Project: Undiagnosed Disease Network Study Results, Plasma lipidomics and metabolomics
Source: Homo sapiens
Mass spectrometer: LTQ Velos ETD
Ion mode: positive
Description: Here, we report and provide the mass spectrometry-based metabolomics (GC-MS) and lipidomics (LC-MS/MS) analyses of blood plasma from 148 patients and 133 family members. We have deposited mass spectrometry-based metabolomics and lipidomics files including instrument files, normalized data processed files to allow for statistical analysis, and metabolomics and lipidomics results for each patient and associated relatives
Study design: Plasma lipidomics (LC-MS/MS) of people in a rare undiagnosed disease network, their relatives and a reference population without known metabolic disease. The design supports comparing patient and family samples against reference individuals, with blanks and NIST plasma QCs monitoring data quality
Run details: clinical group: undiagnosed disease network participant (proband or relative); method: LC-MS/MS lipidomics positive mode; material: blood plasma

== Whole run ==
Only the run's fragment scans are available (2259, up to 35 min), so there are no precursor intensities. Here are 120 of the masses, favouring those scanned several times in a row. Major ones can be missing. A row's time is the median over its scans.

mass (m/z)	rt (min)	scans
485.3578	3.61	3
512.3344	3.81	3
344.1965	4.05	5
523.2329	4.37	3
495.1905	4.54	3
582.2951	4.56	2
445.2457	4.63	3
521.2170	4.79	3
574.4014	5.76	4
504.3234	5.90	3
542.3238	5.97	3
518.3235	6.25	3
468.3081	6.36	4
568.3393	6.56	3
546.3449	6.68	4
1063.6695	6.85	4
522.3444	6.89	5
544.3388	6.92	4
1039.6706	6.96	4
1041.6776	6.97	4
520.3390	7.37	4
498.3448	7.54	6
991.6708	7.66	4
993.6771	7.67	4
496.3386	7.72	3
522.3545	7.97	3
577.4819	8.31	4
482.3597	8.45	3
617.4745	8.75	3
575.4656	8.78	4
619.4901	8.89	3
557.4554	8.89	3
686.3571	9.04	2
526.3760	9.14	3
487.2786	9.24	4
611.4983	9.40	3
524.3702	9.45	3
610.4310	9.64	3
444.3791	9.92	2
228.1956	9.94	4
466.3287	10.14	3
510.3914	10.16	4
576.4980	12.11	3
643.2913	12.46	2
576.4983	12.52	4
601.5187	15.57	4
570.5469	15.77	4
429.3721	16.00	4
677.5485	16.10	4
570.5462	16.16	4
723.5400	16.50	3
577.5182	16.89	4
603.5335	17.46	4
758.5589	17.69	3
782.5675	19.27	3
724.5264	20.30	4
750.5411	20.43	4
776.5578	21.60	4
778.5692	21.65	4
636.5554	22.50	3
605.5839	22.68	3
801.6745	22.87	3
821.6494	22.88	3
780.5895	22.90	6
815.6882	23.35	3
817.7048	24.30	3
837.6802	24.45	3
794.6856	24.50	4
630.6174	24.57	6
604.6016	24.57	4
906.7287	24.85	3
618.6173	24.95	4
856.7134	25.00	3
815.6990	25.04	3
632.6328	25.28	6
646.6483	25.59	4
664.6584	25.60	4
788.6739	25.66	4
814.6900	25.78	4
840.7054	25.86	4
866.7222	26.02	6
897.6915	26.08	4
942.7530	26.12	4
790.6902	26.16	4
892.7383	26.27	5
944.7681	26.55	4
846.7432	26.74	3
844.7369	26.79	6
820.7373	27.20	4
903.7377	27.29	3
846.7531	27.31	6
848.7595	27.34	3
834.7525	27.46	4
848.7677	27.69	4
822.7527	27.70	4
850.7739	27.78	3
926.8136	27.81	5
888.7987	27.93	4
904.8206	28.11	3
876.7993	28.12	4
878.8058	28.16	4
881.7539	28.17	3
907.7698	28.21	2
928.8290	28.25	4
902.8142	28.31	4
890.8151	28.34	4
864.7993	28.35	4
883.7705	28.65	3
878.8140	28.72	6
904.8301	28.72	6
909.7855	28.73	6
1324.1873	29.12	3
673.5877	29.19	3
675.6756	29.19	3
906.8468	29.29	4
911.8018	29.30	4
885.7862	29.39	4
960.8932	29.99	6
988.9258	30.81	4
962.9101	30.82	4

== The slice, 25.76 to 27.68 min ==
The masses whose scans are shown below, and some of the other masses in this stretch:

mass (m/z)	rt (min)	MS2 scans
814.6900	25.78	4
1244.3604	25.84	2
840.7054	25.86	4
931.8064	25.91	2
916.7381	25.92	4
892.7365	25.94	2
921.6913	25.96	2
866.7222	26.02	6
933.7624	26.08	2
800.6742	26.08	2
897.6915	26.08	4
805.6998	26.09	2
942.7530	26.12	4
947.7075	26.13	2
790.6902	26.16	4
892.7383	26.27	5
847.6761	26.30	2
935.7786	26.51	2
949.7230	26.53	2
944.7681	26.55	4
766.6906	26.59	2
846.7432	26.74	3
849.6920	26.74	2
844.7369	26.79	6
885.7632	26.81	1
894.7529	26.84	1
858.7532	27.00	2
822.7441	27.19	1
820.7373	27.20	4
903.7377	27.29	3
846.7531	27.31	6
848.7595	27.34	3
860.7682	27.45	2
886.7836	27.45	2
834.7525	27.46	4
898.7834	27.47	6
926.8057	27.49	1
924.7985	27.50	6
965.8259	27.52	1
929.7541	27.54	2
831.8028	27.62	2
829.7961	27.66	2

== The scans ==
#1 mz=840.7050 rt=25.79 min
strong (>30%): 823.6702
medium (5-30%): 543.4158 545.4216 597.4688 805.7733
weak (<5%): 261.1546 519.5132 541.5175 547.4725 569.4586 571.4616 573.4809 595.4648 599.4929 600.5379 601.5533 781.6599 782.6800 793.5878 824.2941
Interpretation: Best ion formula, uncertain: C53H94NO6+.

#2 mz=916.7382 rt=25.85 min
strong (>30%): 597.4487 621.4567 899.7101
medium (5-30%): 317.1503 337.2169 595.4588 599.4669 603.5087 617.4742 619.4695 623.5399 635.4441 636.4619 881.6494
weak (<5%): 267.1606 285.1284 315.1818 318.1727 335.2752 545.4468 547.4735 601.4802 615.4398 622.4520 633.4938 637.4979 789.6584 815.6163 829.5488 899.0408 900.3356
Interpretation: Best ion formula, uncertain: C59H98NO6+. Likely class: Glycerolipids.
Assigned peaks: 337.2169: C23H29O2+ | 595.4588: C38H61NO4+• | 597.4487: C38H61O5+ | 599.4669: C38H63O5+ | 601.4802: C38H65O5+ | 619.4695: C41H63O4+ | 623.5399: C42H71O3+ | 636.4619: C40H62NO5+ | 899.7101: C59H95O6+ (loss of NH3)

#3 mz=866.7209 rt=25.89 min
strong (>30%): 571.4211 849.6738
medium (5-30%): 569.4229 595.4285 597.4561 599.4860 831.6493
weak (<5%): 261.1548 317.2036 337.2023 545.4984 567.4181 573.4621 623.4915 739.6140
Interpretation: The ion is C55H96NO6+. A better scan would help confirm this. Some main peaks are unassigned, so the spectrum may be mixed.

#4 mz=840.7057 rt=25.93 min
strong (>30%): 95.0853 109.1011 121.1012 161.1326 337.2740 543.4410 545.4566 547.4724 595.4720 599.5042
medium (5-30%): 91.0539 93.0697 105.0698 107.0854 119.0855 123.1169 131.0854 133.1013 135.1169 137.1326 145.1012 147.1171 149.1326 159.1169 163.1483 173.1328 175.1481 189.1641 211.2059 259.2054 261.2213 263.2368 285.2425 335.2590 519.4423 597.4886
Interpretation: [M+NH4]+ of TG 50:6, C53H90O6 (rule-based lipid annotation). Sum composition; the individual chains are not resolved.
Assigned peaks: 91.0539: C7H7+ | 93.0697: C7H9+ | 95.0853: C7H11+ | 105.0698: C8H9+ | 107.0854: C8H11+ | 109.1011: C8H13+ | 119.0855: C9H11+ | 121.1012: C9H13+ | 123.1169: C9H15+ | 131.0854: C10H11+ | 133.1013: C10H13+ | 135.1169: C10H15+ | 137.1326: C10H17+ | 145.1012: C11H13+ | 147.1171: C11H15+ | 149.1326: C11H17+ | 159.1169: C12H15+ | 161.1326: C12H17+ | 163.1483: C12H19+ | 173.1328: C13H17+ | 175.1481: C13H19+ | 189.1641: C14H21+ | 211.2059: C14H27O+ | 259.2054: C18H27O+ | 261.2213: C18H29O+ | 263.2368: C18H31O+ | 285.2425: C17H33O3+ | 335.2590: C21H35O3+ | 337.2740: C21H37O3+ | 519.4423: C33H59O4+ | 543.4410: C35H59O4+ | 545.4566: C35H61O4+ | 547.4724: C35H63O4+ | 595.4720: C39H63O4+ | 597.4886: C39H65O4+ | 599.5042: C39H67O4+

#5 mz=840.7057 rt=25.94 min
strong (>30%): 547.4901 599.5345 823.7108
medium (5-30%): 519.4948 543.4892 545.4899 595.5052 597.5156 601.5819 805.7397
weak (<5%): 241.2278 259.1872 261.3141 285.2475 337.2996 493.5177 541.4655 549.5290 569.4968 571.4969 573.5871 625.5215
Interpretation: Best ion formula, uncertain: C53H94NO6+. A better scan would help confirm this.

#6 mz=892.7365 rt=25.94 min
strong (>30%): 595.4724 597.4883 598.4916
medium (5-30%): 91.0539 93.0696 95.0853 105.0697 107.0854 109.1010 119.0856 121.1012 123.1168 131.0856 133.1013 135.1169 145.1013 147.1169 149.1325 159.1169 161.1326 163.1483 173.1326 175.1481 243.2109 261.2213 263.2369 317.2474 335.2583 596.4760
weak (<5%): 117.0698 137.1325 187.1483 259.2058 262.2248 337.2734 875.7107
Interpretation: Level 3: TG 54:8 | C57H94O6 | [M+NH4]+.
Assigned peaks: 91.0539: C7H7+ | 93.0696: C7H9+ | 95.0853: C7H11+ | 105.0697: C8H9+ | 107.0854: C8H11+ | 109.1010: C8H13+ | 119.0856: C9H11+ | 121.1012: C9H13+ | 123.1168: C9H15+ | 131.0856: C10H11+ | 133.1013: C10H13+ | 135.1169: C10H15+ | 137.1325: C10H17+ | 145.1013: C11H13+ | 147.1169: C11H15+ | 149.1325: C11H17+ | 159.1169: C12H15+ | 161.1326: C12H17+ | 163.1483: C12H19+ | 173.1326: C13H17+ | 175.1481: C13H19+ | 187.1483: C14H19+ | 243.2109: C18H27+ | 261.2213: C18H29O+ | 263.2369: C18H31O+ | 317.2474: C21H33O2+ | 335.2583: C21H35O3+ | 337.2734: C21H37O3+ | 595.4724: C39H63O4+ | 597.4883: C39H65O4+ | 875.7107: C57H95O6+ (loss of NH3)

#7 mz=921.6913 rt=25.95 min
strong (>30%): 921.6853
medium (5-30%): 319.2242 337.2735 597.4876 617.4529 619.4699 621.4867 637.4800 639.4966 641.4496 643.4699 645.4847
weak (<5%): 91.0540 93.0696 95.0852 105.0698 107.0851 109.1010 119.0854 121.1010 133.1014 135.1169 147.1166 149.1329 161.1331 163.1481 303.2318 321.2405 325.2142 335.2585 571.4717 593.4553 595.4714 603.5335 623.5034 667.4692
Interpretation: Small ions: 163.1481 C12H19+, 149.1329 C11H17+, 147.1166 C11H15+, 135.1169 C10H15+, 133.1014 C10H13+, 121.1010 C9H13+, 119.0854 C9H11+, 109.1010 C8H13+, 107.0851 C8H11+, 105.0698 C8H9+, 95.0852 C7H11+, 93.0696 C7H9+, 91.0540 C7H7+. Formula: undetermined. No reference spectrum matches.

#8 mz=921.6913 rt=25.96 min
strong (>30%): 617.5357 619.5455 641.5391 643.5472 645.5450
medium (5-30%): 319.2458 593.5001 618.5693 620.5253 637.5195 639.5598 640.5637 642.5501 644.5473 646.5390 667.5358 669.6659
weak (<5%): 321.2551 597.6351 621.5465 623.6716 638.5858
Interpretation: Best ion formula, uncertain: C59H94NaO6+. A better scan would help confirm this.

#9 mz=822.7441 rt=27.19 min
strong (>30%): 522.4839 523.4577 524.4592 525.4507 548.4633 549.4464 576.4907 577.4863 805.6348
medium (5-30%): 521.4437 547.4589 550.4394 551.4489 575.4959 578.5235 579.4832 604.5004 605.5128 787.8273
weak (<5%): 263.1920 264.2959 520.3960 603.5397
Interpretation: The ion is C51H98NO6+. What was isolated is the M+2 isotope of that ion.

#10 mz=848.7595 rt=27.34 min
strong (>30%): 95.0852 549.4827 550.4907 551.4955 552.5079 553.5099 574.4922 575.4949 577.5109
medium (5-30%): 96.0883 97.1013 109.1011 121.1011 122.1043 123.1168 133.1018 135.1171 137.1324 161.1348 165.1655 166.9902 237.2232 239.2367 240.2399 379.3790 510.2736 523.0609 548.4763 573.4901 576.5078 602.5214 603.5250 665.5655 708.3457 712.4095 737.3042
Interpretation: The ion is C53H100NO6+. What was isolated is the M+2 isotope of that ion.

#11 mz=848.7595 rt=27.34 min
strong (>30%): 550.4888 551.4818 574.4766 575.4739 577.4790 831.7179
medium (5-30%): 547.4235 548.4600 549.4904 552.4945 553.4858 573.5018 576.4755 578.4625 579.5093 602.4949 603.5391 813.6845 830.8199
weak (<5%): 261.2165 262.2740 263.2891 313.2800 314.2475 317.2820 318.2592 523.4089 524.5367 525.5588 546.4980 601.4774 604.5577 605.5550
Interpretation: Best ion formula, uncertain: C53H100NO6+. What was isolated is the M+2 isotope of that ion.

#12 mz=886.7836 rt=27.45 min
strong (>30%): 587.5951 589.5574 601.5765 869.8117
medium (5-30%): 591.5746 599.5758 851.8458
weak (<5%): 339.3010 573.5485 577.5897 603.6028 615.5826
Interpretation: The ion is C56H104NO6+. A better scan would help confirm this.

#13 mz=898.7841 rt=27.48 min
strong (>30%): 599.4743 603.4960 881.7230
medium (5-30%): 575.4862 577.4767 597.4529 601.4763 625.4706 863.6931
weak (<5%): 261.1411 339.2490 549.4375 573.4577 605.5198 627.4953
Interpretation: The ion is C57H104NO6+. A better scan would help confirm this. Some main peaks are unassigned, so the spectrum may be mixed.

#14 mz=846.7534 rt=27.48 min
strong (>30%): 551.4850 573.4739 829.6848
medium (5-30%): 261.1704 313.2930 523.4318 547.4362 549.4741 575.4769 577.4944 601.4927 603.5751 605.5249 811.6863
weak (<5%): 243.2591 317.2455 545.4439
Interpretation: The ion is C53H100NO6+. A better scan would help confirm this. Some main peaks are unassigned, so the spectrum may be mixed.

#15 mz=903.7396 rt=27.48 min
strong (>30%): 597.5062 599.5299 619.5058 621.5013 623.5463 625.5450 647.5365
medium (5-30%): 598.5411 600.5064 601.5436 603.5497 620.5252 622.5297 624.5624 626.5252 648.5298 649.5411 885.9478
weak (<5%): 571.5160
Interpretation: Best ion formula, uncertain: C57H100NaO6+. A better scan would help confirm this.

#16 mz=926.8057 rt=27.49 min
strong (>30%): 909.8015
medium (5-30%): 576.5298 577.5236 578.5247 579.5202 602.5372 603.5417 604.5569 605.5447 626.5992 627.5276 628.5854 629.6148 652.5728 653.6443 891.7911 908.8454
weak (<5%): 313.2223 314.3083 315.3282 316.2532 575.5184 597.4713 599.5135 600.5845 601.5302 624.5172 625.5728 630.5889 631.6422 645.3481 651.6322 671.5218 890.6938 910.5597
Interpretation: Best ion formula, uncertain: C59H106NO6+. What was isolated is the M+2 isotope of that ion.

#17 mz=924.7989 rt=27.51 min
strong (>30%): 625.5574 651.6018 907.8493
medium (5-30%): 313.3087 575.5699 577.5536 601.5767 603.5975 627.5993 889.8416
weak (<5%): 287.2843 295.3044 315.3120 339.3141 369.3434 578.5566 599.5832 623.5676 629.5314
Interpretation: The ion is C59H106NO6+. A better scan would help confirm this.

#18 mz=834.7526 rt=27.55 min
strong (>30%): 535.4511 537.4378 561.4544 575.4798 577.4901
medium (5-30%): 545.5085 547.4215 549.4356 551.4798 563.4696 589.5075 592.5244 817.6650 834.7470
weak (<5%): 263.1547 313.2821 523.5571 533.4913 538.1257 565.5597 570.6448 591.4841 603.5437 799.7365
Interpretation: The ion is C52H100NO6+. Some main peaks are unassigned, so the spectrum may be mixed.

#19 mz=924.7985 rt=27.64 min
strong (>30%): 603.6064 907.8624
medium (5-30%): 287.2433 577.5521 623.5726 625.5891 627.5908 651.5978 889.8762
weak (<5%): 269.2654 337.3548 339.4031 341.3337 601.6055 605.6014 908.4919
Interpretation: Best ion formula, uncertain: C59H106NO6+.
Assigned peaks: 603.6064: C41H79O2+ | 605.6014: C44H77+ | 625.5891: C43H77O2+ | 627.5908: C39H79O5+

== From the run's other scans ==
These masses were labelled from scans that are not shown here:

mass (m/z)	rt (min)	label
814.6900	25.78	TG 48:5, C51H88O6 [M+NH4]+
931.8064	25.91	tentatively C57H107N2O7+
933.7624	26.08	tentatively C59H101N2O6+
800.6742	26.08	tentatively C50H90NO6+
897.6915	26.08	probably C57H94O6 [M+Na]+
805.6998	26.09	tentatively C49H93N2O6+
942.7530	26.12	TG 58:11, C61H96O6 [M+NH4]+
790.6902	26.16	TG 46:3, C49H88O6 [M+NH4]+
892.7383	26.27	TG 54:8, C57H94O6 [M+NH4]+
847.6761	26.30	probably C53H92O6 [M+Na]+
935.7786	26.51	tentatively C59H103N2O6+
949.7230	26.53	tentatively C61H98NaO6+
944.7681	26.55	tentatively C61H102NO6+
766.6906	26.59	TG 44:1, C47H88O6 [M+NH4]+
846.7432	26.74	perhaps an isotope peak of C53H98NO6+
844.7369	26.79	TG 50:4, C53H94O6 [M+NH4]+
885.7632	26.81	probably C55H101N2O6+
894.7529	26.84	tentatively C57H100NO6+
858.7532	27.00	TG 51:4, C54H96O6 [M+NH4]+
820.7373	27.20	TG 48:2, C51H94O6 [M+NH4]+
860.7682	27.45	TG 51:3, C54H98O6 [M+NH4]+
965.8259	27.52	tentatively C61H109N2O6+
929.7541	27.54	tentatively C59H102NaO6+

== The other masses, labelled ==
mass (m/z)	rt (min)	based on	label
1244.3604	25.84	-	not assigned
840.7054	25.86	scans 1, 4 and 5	TG 50:6, C53H90O6 [M+NH4]+
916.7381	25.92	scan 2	tentatively C59H98NO6+
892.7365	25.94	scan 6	TG 54:8, C57H94O6 [M+NH4]+
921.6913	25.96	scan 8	tentatively C59H94NaO6+
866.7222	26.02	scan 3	probably C55H96NO6+ (the spectrum may be mixed)
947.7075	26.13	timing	probably [M+Na]+ of the molecule that gives 942.7530 (TG 58:11)
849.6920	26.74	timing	probably [M+Na]+ of the molecule that gives 844.7369 (TG 50:4)
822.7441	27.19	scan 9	perhaps an isotope peak of C51H98NO6+
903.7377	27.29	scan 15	tentatively C57H100NaO6+
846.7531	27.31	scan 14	probably C53H100NO6+ (the spectrum may be mixed)
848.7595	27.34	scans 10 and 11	perhaps an isotope peak of C53H100NO6+
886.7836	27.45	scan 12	probably C56H104NO6+
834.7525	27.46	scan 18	probably C52H100NO6+ (the spectrum may be mixed)
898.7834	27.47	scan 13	probably C57H104NO6+ (the spectrum may be mixed)
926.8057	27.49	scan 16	perhaps an isotope peak of C59H106NO6+
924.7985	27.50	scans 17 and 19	probably C59H106NO6+
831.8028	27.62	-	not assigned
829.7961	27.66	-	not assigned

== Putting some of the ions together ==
- At 26.12 min, 2 masses probably come from one molecule, TG 58:11 (C61H96O6): 942.7530 [M+NH4]+ and 947.7075 [M+Na]+.
- At 26.79 min, 2 masses probably come from one molecule, TG 50:4 (C53H94O6): 844.7369 [M+NH4]+ and 849.6920 [M+Na]+.